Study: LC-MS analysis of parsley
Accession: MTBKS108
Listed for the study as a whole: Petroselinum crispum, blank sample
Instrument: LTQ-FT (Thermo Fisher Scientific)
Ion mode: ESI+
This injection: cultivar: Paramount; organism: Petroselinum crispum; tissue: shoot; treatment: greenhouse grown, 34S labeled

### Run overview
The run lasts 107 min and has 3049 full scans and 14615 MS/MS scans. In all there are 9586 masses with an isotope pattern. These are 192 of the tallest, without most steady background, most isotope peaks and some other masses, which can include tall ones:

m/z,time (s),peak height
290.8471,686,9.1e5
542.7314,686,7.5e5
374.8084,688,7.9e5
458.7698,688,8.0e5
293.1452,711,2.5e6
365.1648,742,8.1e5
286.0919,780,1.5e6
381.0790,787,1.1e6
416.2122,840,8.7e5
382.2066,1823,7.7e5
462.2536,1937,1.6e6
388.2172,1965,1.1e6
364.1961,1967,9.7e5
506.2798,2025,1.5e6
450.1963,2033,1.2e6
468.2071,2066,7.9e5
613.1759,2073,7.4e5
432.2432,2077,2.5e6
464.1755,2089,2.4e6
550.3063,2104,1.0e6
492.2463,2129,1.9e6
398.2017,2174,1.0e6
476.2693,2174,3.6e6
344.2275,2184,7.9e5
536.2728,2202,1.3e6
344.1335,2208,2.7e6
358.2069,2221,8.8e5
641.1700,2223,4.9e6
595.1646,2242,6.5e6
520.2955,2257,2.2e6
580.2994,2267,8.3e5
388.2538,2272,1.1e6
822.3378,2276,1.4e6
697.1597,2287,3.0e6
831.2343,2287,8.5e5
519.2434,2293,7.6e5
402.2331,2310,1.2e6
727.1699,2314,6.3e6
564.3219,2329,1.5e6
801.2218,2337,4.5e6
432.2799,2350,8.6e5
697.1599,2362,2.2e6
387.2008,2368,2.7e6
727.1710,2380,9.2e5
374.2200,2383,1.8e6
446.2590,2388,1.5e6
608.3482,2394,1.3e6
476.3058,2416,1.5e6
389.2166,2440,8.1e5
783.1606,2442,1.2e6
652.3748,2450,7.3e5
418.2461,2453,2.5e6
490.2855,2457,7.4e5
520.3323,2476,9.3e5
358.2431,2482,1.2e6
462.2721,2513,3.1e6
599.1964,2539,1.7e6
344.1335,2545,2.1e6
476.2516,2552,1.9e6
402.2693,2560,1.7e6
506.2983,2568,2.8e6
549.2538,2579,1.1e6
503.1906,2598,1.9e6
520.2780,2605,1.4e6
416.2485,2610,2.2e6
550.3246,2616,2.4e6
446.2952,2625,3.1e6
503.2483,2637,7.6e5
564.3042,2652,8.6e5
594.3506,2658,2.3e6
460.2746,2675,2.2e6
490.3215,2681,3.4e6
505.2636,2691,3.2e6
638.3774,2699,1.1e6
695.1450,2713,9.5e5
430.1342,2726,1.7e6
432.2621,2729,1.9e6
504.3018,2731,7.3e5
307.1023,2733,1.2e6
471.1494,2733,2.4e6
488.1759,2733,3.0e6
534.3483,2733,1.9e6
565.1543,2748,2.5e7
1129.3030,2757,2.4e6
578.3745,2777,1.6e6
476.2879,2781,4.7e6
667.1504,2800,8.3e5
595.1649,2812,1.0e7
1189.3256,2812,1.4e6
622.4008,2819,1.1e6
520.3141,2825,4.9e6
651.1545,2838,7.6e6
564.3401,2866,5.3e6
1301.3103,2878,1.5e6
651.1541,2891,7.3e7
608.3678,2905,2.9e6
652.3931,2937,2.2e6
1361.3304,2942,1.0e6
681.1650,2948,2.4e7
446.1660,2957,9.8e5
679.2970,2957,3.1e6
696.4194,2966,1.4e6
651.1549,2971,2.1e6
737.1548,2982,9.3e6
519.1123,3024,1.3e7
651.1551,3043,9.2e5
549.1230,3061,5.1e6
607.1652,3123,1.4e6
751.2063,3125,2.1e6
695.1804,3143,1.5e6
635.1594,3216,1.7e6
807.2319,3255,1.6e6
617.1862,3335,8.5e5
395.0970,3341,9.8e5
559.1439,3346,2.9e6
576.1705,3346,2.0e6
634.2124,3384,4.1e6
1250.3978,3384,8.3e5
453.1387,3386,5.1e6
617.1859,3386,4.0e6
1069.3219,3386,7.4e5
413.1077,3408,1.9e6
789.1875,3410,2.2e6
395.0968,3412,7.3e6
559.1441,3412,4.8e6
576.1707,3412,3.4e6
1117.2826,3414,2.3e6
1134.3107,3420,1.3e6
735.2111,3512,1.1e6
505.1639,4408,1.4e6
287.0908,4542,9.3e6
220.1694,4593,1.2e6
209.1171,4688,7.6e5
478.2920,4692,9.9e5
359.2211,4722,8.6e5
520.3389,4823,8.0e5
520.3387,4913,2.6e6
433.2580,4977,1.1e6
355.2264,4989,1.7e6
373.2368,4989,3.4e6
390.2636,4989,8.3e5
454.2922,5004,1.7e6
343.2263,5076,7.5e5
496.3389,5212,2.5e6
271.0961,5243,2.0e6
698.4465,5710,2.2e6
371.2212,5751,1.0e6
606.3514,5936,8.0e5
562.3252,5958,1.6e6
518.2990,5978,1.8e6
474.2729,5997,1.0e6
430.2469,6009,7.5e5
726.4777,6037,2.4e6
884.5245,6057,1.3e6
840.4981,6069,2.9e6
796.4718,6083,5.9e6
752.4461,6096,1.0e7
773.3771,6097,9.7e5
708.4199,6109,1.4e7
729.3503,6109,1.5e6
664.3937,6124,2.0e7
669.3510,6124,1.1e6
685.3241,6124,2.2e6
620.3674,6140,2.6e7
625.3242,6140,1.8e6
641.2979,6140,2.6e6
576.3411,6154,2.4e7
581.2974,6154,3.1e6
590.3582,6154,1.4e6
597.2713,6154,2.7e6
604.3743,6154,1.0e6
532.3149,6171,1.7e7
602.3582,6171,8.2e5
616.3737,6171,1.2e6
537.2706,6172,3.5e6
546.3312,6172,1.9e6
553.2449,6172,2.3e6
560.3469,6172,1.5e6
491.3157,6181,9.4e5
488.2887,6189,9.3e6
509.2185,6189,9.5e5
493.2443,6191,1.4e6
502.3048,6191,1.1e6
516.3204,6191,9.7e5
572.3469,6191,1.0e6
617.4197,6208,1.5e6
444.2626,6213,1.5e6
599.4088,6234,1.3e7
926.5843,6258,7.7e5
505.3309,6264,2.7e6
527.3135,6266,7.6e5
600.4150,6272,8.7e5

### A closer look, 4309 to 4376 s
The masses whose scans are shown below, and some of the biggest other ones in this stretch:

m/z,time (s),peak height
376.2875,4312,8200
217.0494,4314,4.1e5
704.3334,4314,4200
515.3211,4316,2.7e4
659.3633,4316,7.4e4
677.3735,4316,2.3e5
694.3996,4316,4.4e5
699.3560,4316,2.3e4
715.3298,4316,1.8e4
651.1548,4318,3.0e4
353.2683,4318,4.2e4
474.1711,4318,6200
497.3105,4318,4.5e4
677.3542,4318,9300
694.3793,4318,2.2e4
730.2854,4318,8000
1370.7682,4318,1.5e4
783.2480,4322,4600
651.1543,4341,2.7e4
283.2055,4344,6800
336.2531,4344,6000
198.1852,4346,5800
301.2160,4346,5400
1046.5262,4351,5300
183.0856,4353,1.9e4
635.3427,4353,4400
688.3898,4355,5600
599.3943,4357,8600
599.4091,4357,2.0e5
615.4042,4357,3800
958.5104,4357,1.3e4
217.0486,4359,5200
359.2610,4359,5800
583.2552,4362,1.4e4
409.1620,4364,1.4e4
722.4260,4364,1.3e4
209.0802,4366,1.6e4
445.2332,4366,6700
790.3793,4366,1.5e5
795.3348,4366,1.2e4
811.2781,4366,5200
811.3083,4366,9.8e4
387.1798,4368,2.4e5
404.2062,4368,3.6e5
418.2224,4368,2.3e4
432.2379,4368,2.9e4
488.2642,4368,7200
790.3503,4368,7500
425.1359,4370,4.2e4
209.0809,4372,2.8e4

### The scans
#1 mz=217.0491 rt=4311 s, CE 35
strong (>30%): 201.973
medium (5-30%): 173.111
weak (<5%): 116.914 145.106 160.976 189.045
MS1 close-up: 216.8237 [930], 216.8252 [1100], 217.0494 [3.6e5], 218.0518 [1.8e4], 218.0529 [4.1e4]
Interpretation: Composition C12H9O4+; not identified further. A better scan would help confirm this. Some main peaks are unassigned, so the spectrum may be mixed.

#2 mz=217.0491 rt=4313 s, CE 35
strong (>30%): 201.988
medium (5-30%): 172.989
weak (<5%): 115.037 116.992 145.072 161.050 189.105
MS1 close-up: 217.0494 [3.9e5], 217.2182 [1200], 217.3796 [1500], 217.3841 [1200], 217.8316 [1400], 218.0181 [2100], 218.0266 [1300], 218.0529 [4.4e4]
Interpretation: Composition C12H9O4+; not identified further. A better scan would help confirm this. Some main peaks are unassigned, so the spectrum may be mixed.

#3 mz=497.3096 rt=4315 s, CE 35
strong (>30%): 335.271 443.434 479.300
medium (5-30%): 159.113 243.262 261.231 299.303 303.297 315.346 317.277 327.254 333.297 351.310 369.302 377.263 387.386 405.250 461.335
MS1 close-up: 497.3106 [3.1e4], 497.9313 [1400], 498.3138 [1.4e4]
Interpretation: Losses from the precursor: H2O to 479.300.

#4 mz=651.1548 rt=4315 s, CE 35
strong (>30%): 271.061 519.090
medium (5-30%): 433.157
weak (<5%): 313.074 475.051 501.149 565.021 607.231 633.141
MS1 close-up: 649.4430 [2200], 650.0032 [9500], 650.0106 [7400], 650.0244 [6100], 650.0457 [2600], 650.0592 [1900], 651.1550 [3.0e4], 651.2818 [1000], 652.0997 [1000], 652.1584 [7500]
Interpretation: Best ion formula, uncertain: C29H31O17+.

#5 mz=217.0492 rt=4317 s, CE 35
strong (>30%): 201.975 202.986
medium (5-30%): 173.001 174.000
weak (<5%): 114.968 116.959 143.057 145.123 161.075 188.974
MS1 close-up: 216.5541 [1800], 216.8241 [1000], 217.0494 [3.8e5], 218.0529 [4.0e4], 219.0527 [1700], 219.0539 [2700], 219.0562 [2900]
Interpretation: Composition C12H9O4+; not identified further. A better scan would help confirm this. Some main peaks are unassigned, so the spectrum may be mixed.

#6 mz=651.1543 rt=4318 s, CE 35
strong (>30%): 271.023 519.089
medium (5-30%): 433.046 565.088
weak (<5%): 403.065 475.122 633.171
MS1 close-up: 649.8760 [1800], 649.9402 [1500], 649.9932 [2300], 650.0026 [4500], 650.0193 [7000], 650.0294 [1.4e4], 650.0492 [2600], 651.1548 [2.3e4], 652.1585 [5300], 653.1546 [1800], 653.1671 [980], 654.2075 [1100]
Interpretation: Composition C29H31O17+; not identified further. A better scan would help confirm this. Confidence 0.98.
Peak formulas, by exact mass:
- 433.046 C12H17O17+

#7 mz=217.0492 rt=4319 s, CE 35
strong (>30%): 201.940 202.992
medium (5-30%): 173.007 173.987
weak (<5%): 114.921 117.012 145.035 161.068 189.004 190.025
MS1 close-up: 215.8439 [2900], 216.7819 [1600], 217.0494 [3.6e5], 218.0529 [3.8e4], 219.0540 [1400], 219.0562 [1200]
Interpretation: Composition C12H9O4+; not identified further. A better scan would help confirm this. Some main peaks are unassigned, so the spectrum may be mixed.

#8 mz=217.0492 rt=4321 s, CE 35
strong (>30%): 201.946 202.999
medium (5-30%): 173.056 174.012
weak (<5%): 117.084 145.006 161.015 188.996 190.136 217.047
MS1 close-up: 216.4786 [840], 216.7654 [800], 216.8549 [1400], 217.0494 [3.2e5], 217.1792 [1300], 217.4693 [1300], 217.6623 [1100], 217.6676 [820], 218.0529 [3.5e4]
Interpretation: Composition C12H9O4+; not identified further. A better scan would help confirm this. Some main peaks are unassigned, so the spectrum may be mixed.

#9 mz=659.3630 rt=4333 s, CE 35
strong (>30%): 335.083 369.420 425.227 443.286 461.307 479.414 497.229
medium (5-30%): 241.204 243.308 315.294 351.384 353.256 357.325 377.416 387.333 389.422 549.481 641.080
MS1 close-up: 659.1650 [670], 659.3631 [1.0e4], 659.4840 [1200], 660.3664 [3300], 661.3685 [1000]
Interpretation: Best ion formula, uncertain: C33H55O13+. A better scan would help confirm this. Some main peaks are unassigned, so the spectrum may be mixed.

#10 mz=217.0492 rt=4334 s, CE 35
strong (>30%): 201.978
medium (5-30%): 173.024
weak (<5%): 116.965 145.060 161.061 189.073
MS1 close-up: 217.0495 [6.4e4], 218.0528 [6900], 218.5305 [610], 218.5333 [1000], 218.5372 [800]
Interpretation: Composition C12H9O4+; not identified further. A better scan would help confirm this. Some main peaks are unassigned, so the spectrum may be mixed.

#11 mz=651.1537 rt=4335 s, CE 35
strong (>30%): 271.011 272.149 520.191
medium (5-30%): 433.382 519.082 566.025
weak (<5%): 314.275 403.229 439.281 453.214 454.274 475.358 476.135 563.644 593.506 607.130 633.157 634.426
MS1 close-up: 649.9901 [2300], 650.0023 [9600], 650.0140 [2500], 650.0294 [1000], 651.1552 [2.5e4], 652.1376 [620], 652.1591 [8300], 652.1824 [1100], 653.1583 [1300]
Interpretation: Composition C29H31O17+; not identified further. A better scan would help confirm this. Some main peaks are unassigned, so the spectrum may be mixed.

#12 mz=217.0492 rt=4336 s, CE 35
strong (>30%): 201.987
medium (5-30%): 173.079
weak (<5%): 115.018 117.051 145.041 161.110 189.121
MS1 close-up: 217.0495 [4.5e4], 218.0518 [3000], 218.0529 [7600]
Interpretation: Composition C12H9O4+; not identified further. A better scan would help confirm this. Some main peaks are unassigned, so the spectrum may be mixed.

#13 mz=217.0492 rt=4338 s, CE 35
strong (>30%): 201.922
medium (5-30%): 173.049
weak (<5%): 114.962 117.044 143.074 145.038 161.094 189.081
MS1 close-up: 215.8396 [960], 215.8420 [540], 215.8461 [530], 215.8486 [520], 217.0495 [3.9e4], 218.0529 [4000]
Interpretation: Composition C12H9O4+; not identified further. A better scan would help confirm this. Some main peaks are unassigned, so the spectrum may be mixed.

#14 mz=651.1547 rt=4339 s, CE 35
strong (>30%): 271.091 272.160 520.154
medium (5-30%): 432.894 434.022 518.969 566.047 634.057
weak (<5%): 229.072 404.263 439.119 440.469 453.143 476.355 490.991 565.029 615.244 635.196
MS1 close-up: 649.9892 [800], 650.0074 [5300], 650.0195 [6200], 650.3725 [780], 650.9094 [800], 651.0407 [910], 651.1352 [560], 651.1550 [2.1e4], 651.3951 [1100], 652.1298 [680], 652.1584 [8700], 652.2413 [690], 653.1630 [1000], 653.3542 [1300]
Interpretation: Composition C29H31O17+; not identified further. A better scan would help confirm this.

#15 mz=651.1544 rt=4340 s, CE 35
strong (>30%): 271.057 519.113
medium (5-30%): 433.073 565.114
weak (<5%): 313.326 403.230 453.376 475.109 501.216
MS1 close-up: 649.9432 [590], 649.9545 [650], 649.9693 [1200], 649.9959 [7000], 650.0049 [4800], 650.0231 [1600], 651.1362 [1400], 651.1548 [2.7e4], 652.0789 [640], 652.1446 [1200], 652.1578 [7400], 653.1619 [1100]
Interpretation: Composition C29H31O17+; not identified further. A better scan would help confirm this. Some main peaks are unassigned, so the spectrum may be mixed.

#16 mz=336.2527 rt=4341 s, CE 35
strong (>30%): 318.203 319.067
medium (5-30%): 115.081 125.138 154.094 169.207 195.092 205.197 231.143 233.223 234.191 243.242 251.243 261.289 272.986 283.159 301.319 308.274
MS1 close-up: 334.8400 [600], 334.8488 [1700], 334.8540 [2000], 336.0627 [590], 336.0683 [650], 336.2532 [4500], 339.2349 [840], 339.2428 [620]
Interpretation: Best ion formula, uncertain: C20H34NO3+. Some main peaks are unassigned, so the spectrum may be mixed.

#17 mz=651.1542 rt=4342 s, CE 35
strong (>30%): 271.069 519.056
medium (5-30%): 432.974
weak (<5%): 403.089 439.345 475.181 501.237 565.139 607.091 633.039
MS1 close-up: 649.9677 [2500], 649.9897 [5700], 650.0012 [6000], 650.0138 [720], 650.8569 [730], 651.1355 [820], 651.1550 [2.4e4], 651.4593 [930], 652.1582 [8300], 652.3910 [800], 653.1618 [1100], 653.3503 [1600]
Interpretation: Composition C29H31O17+; not identified further. A better scan would help confirm this. Some main peaks are unassigned, so the spectrum may be mixed.

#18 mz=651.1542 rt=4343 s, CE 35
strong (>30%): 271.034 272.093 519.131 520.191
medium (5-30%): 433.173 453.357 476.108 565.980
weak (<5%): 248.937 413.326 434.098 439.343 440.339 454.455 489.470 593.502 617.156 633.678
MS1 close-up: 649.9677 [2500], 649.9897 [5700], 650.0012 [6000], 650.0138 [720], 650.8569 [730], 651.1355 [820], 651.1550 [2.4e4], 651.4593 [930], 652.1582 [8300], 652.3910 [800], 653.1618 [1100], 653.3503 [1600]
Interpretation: Composition C29H31O17+; not identified further. A better scan would help confirm this. Some main peaks are unassigned, so the spectrum may be mixed.

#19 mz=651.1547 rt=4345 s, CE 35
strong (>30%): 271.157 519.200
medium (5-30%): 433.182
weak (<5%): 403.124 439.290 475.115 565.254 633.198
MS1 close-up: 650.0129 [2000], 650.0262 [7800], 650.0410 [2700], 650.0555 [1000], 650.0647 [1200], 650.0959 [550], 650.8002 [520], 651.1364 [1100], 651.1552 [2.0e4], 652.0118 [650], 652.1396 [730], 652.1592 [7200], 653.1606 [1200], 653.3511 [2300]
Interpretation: Composition C29H31O17+; not identified further. A better scan would help confirm this.

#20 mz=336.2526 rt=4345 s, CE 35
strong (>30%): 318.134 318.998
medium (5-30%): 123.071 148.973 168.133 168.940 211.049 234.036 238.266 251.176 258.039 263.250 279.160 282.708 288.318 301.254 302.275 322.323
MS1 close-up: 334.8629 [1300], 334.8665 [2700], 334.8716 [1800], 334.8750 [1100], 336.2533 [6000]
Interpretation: Best ion formula, uncertain: C20H34NO3+. Some main peaks are unassigned, so the spectrum may be mixed.

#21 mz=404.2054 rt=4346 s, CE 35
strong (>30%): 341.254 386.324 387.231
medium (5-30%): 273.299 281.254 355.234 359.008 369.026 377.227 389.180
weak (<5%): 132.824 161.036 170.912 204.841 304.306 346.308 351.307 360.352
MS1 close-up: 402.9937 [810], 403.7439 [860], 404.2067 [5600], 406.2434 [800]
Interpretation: Composition C22H30NO6+; not identified further. A better scan would help confirm this. Some main peaks are unassigned, so the spectrum may be mixed.

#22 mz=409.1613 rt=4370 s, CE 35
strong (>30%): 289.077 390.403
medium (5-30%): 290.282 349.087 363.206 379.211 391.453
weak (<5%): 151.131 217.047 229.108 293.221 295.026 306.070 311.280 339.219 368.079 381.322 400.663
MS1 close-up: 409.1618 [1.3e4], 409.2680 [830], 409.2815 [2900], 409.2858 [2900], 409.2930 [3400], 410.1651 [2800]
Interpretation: This mass peaks at the same time as that of scan 21, and together they fit one molecule, C22H26O6, as [M+NH4]+ there and [M+Na]+ here. The ion is then C22H26NaO6+.

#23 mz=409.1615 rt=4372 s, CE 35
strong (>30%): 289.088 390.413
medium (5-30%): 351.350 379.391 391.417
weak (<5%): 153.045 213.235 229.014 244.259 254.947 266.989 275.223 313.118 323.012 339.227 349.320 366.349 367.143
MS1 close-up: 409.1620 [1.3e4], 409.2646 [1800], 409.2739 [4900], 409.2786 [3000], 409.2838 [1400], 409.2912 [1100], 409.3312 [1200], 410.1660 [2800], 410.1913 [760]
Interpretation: This mass peaks at the same time as that of scan 21, and together they fit one molecule, C22H26O6, as [M+NH4]+ there and [M+Na]+ here. That would make the ion C22H26NaO6+.

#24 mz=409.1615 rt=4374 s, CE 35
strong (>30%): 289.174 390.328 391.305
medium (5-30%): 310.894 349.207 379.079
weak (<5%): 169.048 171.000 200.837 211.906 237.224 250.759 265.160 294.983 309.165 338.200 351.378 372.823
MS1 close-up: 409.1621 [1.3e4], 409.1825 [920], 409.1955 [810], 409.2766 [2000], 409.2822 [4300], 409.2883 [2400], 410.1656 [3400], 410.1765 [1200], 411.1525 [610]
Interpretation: This mass peaks at the same time as that of scan 21, and the two masses fit one molecule, C22H26O6, as [M+NH4]+ there and [M+Na]+ here. That would make the ion C22H26NaO6+.

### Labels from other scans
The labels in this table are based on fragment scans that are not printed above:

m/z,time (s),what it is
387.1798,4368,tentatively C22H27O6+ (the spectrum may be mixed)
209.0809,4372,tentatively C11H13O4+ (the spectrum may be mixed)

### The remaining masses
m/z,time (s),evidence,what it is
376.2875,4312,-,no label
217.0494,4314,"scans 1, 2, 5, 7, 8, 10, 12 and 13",probably C12H9O4+ (the spectrum may be mixed)
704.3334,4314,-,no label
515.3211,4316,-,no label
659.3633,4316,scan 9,tentatively C33H55O13+ (the spectrum may be mixed)
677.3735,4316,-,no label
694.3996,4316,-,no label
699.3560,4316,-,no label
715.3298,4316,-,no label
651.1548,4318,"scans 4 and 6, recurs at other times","tentatively C29H31O17+ (perhaps background, or a peak's tail)"
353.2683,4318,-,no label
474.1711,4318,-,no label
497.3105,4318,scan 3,no label
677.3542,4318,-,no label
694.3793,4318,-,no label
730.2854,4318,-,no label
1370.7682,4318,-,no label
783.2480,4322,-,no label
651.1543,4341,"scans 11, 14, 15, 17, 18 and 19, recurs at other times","probably C29H31O17+ (the spectrum may be mixed) (perhaps background, or a peak's tail)"
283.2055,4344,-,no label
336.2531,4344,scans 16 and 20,tentatively C20H34NO3+ (the spectrum may be mixed)
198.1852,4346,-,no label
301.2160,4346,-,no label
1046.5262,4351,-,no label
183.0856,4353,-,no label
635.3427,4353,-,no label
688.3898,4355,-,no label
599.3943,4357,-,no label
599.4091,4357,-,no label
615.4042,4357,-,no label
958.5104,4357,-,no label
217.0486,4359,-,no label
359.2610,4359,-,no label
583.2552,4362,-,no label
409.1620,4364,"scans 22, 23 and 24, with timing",probably [M+Na]+ of the molecule that gives 404.2062 (C22H26O6)
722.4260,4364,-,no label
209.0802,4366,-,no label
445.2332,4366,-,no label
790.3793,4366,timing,probably [2M+NH4]+ of the molecule that gives 404.2062 (C22H26O6)
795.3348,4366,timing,probably [2M+Na]+ of the molecule that gives 404.2062 (C22H26O6)
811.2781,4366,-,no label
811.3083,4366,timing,probably [2M+K]+ of the molecule that gives 404.2062 (C22H26O6)
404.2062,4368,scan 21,"probably C22H30NO6+ (the spectrum may be mixed), which with 409.1620, 425.1359, 795.3348, 790.3793 and 811.3083 fits [M+NH4]+ of C22H26O6"
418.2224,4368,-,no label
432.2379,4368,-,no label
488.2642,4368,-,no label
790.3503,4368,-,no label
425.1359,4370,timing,probably [M+K]+ of the molecule that gives 404.2062 (C22H26O6)

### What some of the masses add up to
- At 4368 s, 6 masses probably come from one molecule, C22H26O6: 404.2062 [M+NH4]+, 409.1620 [M+Na]+, 425.1359 [M+K]+, 795.3348 [2M+Na]+, 790.3793 [2M+NH4]+ and 811.3083 [2M+K]+.